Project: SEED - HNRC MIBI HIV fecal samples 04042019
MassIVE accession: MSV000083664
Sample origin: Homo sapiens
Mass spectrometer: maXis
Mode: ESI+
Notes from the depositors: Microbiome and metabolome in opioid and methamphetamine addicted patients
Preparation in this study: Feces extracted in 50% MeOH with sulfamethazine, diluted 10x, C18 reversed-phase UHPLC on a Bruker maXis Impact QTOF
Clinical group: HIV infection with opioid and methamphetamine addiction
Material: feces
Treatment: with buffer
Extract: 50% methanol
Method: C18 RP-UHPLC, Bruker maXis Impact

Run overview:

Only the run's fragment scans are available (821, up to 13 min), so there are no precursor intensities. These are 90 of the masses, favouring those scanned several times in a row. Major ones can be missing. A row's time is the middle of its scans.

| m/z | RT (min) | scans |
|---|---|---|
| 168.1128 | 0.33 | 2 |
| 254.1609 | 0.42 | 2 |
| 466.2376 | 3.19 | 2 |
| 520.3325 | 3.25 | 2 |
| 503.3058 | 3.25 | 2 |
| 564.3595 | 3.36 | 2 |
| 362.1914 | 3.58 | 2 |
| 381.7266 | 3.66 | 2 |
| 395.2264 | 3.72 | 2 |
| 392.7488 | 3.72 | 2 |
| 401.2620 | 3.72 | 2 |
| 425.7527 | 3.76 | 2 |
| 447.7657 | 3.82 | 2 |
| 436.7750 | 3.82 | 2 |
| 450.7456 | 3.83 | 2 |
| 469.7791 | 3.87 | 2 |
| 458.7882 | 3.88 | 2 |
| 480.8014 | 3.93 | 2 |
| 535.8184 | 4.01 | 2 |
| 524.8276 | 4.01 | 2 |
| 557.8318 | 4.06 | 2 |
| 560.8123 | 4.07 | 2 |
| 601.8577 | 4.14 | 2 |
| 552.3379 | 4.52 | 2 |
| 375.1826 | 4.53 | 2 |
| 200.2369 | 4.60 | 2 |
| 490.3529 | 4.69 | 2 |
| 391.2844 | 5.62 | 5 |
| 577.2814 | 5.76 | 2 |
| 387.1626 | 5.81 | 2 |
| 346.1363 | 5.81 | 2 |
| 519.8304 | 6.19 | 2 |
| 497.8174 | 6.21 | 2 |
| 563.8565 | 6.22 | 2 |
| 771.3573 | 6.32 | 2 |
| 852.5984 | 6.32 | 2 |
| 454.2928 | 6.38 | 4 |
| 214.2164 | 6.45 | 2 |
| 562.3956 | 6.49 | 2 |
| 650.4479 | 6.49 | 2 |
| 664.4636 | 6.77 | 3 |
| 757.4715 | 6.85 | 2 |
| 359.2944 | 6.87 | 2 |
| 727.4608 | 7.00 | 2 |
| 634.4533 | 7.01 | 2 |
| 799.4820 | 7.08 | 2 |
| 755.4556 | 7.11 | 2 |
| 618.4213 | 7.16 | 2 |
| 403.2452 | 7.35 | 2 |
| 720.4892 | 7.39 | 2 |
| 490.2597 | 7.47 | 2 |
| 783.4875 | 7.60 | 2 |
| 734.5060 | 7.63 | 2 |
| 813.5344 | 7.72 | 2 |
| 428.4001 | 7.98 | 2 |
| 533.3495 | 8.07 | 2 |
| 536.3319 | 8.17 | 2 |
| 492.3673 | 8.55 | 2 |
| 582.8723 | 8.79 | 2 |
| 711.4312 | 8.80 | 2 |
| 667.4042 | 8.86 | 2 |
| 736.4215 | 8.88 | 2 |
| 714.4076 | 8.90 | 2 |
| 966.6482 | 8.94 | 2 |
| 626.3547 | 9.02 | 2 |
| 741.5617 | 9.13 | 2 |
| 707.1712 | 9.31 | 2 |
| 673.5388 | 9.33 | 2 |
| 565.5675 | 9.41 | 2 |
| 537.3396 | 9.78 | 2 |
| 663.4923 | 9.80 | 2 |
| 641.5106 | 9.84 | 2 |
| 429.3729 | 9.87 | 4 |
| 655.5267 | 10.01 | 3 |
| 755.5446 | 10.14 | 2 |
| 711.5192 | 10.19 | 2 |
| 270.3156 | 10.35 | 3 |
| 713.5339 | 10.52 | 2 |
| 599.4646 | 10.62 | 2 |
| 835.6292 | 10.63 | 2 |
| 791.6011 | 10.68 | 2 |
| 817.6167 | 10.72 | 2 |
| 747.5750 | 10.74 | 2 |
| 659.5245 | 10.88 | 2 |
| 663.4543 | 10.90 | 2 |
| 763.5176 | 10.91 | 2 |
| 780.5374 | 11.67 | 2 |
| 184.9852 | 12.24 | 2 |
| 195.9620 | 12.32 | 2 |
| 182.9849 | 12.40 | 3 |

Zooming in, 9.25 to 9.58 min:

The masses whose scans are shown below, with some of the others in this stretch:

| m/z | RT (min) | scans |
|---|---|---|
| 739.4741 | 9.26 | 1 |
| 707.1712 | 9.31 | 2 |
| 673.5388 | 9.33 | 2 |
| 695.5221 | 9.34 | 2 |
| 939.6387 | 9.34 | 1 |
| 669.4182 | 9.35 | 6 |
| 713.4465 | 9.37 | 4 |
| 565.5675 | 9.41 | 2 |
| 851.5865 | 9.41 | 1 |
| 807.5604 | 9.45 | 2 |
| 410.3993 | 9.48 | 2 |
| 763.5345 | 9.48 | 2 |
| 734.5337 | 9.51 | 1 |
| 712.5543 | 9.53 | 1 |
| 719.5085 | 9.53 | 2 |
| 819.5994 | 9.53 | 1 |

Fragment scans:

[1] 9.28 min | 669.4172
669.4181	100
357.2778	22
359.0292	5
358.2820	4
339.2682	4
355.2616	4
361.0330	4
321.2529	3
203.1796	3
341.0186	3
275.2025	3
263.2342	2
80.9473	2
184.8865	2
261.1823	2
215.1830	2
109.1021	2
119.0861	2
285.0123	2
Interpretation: Best ion formula, uncertain: C34H62NaO11+. This ion alone may not settle the call. (p = 0.67).
Peaks:
- 119.0861 C9H11+
- 203.1796 C15H23+
- 261.1823 C15H26NaO2+
- 263.2342 C16H32NaO+
- 339.2682 C24H35O+
- 357.2778 C24H37O2+
- 669.4181 C34H62NaO11+ (precursor)

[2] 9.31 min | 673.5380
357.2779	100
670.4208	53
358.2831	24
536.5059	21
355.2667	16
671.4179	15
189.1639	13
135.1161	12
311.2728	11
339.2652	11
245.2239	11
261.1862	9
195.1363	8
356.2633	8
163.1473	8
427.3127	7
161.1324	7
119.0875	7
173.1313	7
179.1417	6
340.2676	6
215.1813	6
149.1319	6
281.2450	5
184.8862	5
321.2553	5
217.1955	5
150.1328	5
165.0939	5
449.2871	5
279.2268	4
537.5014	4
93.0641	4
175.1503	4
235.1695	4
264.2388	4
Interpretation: Composition C42H73O6+; not identified further. This scan alone may not settle the call.

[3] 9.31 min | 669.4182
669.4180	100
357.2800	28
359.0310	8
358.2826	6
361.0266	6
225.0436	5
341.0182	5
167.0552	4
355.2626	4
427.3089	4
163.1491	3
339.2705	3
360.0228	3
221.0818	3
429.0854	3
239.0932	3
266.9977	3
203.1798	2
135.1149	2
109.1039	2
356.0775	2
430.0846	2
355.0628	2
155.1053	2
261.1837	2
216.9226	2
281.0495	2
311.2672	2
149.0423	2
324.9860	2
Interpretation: Best ion formula, uncertain: C34H62NaO11+. This ion alone may not settle the call.

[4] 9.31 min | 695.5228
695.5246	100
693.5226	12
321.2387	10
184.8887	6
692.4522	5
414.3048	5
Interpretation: Best ion formula, uncertain: C42H72NaO6+. This scan alone may not settle the call.

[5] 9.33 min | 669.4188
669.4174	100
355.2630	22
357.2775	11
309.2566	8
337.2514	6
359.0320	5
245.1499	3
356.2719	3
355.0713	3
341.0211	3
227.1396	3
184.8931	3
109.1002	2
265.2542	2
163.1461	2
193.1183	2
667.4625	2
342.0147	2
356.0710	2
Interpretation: C34H62NaO11+; most likely C34H62O11 as [M+Na]+. No structure assigned. This ion alone may not settle the call. (p = 0.80).
Peaks:
- 109.1002 C8H13+
- 227.1396 C14H20NaO+
- 245.1499 C14H22NaO2+
- 309.2566 C23H33+
- 337.2514 C24H33O+
- 355.2630 C24H35O2+
- 356.2719 C24H36O2+•
- 357.2775 C24H37O2+
- 669.4174 C34H62NaO11+ (precursor)

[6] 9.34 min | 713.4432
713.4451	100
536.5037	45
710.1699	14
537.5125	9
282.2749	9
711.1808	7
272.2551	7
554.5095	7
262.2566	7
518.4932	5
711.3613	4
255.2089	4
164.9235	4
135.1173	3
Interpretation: Best ion formula, uncertain: C36H66NaO12+. This ion alone may not settle the call.

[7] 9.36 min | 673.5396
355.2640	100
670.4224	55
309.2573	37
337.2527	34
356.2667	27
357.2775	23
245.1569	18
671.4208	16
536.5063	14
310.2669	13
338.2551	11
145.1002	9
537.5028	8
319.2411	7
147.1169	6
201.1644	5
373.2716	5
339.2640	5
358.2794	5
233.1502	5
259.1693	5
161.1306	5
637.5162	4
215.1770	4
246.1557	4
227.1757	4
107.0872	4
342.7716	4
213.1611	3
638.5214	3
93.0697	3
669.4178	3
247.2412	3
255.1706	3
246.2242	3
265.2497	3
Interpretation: Best ion formula, uncertain: C42H73O6+. (p = 0.69).
Peaks:
- 145.1002 C11H13+
- 147.1169 C11H15+
- 201.1644 C15H21+
- 259.1693 C17H23O2+
- 309.2573 C23H33+
- 319.2411 C24H31+
- 337.2527 C24H33O+
- 355.2640 C24H35O2+
- 357.2775 C24H37O2+
- 537.5028 C38H65O+ (C4H8O5 lost)
- 637.5162 C42H69O4+ (2 H2O lost)

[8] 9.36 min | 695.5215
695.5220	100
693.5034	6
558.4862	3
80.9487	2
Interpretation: Best ion formula, uncertain: C42H72NaO6+. This scan alone may not settle the call.

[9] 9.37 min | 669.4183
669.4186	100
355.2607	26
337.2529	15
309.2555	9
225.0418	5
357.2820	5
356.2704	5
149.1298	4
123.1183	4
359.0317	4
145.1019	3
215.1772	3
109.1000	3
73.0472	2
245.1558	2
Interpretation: C34H62NaO11+; most likely C34H62O11 as [M+Na]+. No structure assigned. This ion alone may not settle the call. (p = 0.85).
Peaks:
- 145.1019 C11H13+
- 337.2529 C24H33O+
- 355.2607 C22H36NaO2+
- 356.2704 C24H36O2+•
- 669.4186 C34H62NaO11+ (precursor)

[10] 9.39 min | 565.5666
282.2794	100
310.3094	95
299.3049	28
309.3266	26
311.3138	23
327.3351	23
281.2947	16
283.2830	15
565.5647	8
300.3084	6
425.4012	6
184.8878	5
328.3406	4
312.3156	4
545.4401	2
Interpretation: [M+H]+ of C36H72N2O2; probably N-[2-(hexadecanoylamino)ethyl]octadecanamide, CCCCCCCCCCCCCCCCCC(=O)NCCNC(=O)CCCCCCCCCCCCCCC or a near isomer. (p = 0.73).
Peaks:
- 281.2947 C18H37N2+
- 282.2794 C18H36NO+
- 299.3049 C18H39N2O+
- 309.3266 C20H41N2+
- 310.3094 C20H40NO+
- 565.5647 C36H73N2O2+ (precursor)

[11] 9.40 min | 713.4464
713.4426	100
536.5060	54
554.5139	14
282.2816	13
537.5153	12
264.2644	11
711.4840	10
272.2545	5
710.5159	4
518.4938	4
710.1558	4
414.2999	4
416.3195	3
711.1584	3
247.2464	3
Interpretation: Best ion formula, uncertain: C36H66NaO12+. This ion alone may not settle the call. Much of the strong signal is not assigned to this ion.

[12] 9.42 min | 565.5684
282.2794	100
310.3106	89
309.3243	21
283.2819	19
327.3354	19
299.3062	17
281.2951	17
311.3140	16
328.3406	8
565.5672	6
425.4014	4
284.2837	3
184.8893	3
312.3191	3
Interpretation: [M+H]+ of C36H72N2O2; probably N-[2-(hexadecanoylamino)ethyl]octadecanamide, CCCCCCCCCCCCCCCCCC(=O)NCCNC(=O)CCCCCCCCCCCCCCC or a near isomer. (p = 0.73). Likely class: Fatty Acyls.
Peaks:
- 281.2951 C18H37N2+
- 282.2794 C18H36NO+
- 299.3062 C18H39N2O+
- 310.3106 C20H40NO+
- 327.3354 C20H43N2O+
- 565.5672 C36H73N2O2+ (precursor)

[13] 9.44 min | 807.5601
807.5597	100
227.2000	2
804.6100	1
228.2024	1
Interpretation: Tentatively CCCCCCCCCCCC(=O)OCCOCCOCCOCCOCCOCCOCCOCCOCCOc1ccc(CCCCCCCC)cc1 or a related isomer (C44H80O11, [M+Na]+). This ion alone may not settle the call. (p = 0.69).
Peaks:
- 227.2000 C14H27O2+
- 807.5597 C44H80NaO11+ (precursor)

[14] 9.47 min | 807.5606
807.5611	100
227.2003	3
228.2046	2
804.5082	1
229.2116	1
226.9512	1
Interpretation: Best ion formula, uncertain: C44H80NaO11+. This ion alone may not settle the call.

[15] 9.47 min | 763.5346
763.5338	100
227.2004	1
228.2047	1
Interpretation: Tentatively CCCCCCCCCCCC(=O)OCCOCCOCCOCCOCCOCCOCCOCCOc1ccc(CCCCCCCC)cc1 or a related isomer (C42H76O10, [M+Na]+). This ion alone may not settle the call. (p = 0.60).
Peaks:
- 227.2004 C14H27O2+
- 763.5338 C42H76NaO10+ (precursor)

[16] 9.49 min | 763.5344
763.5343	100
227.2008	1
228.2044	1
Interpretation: Tentatively CCCCCCCCCCCC(=O)OCCOCCOCCOCCOCCOCCOCCOCCOc1ccc(CCCCCCCC)cc1 or a related isomer (C42H76O10, [M+Na]+). This ion alone may not settle the call. (p = 0.67).
Peaks:
- 227.2008 C14H27O2+
- 763.5343 C42H76NaO10+ (precursor)

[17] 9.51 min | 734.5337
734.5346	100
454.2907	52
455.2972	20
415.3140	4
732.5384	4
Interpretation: Tentatively CCCCCC=CCC=CCCCCCCCC(=O)OC1CCC2(C)C(CCC3C2CC(O)C2(C)C(C(C)CCC(=O)NCC(=O)O)CCC32)C1 or a related isomer (C44H73NO6, [M+Na]+). This scan alone may not settle the call. (p = 0.50).
Peaks:
- 454.2907 C26H41NNaO4+
- 734.5346 C44H73NNaO6+ (precursor)

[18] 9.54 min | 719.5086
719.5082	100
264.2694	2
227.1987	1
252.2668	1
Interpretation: Best ion formula, uncertain: C40H72NaO9+. This ion alone may not settle the call.

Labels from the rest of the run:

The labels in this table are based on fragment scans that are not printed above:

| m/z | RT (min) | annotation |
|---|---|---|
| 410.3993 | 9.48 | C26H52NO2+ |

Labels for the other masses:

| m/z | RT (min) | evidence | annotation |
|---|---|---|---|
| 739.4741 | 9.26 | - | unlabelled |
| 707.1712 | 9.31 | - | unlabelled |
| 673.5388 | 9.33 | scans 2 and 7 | probably C42H73O6+ |
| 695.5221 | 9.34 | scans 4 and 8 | tentatively C42H72NaO6+ |
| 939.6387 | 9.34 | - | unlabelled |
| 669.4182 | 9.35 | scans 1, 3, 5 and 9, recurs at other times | probably C34H62O11 [M+Na]+ (perhaps background, or a peak's tail) |
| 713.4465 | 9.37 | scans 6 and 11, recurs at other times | tentatively C36H66NaO12+ (perhaps background, or a peak's tail) |
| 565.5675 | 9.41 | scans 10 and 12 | likely N-[2-(hexadecanoylamino)ethyl]octadecanamide or an isomer, C36H72N2O2 [M+H]+, usually a lab contaminant |
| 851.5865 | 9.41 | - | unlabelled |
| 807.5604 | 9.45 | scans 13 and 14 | tentatively CCCCCCCCCCCC(=O)OCCOCCOCCOCCOCCOCCOCCOCCOCCOc1ccc(CCCCCCCC)cc1 or an isomer, C44H80O11 [M+Na]+, usually a lab contaminant |
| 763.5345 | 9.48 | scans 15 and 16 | tentatively CCCCCCCCCCCC(=O)OCCOCCOCCOCCOCCOCCOCCOCCOc1ccc(CCCCCCCC)cc1 or an isomer, C42H76O10 [M+Na]+, usually a lab contaminant |
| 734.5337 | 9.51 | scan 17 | tentatively CCCCCC=CCC=CCCCCCCCC(=O)OC1CCC2(C)C(CCC3C2CC(O)C2(C)C(C(C)CCC(=O)NCC(=O)O)CCC32)C1 or an isomer, C44H73NO6 [M+Na]+ |
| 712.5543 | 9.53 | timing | probably [M+H]+ of the molecule that gives 734.5337 (C44H73NO6) |
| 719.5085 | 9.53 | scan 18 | tentatively C40H72NaO9+ |
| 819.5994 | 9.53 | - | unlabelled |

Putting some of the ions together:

- At 9.51 min, 2 masses probably come from one molecule, tentatively CCCCCC=CCC=CCCCCCCCC(=O)OC1CCC2(C)C(CCC3C2CC(O)C2(C)C(C(C)CCC(=O)NCC(=O)O)CCC32)C1 or an isomer (C44H73NO6): 734.5337 [M+Na]+ and 712.5543 [M+H]+.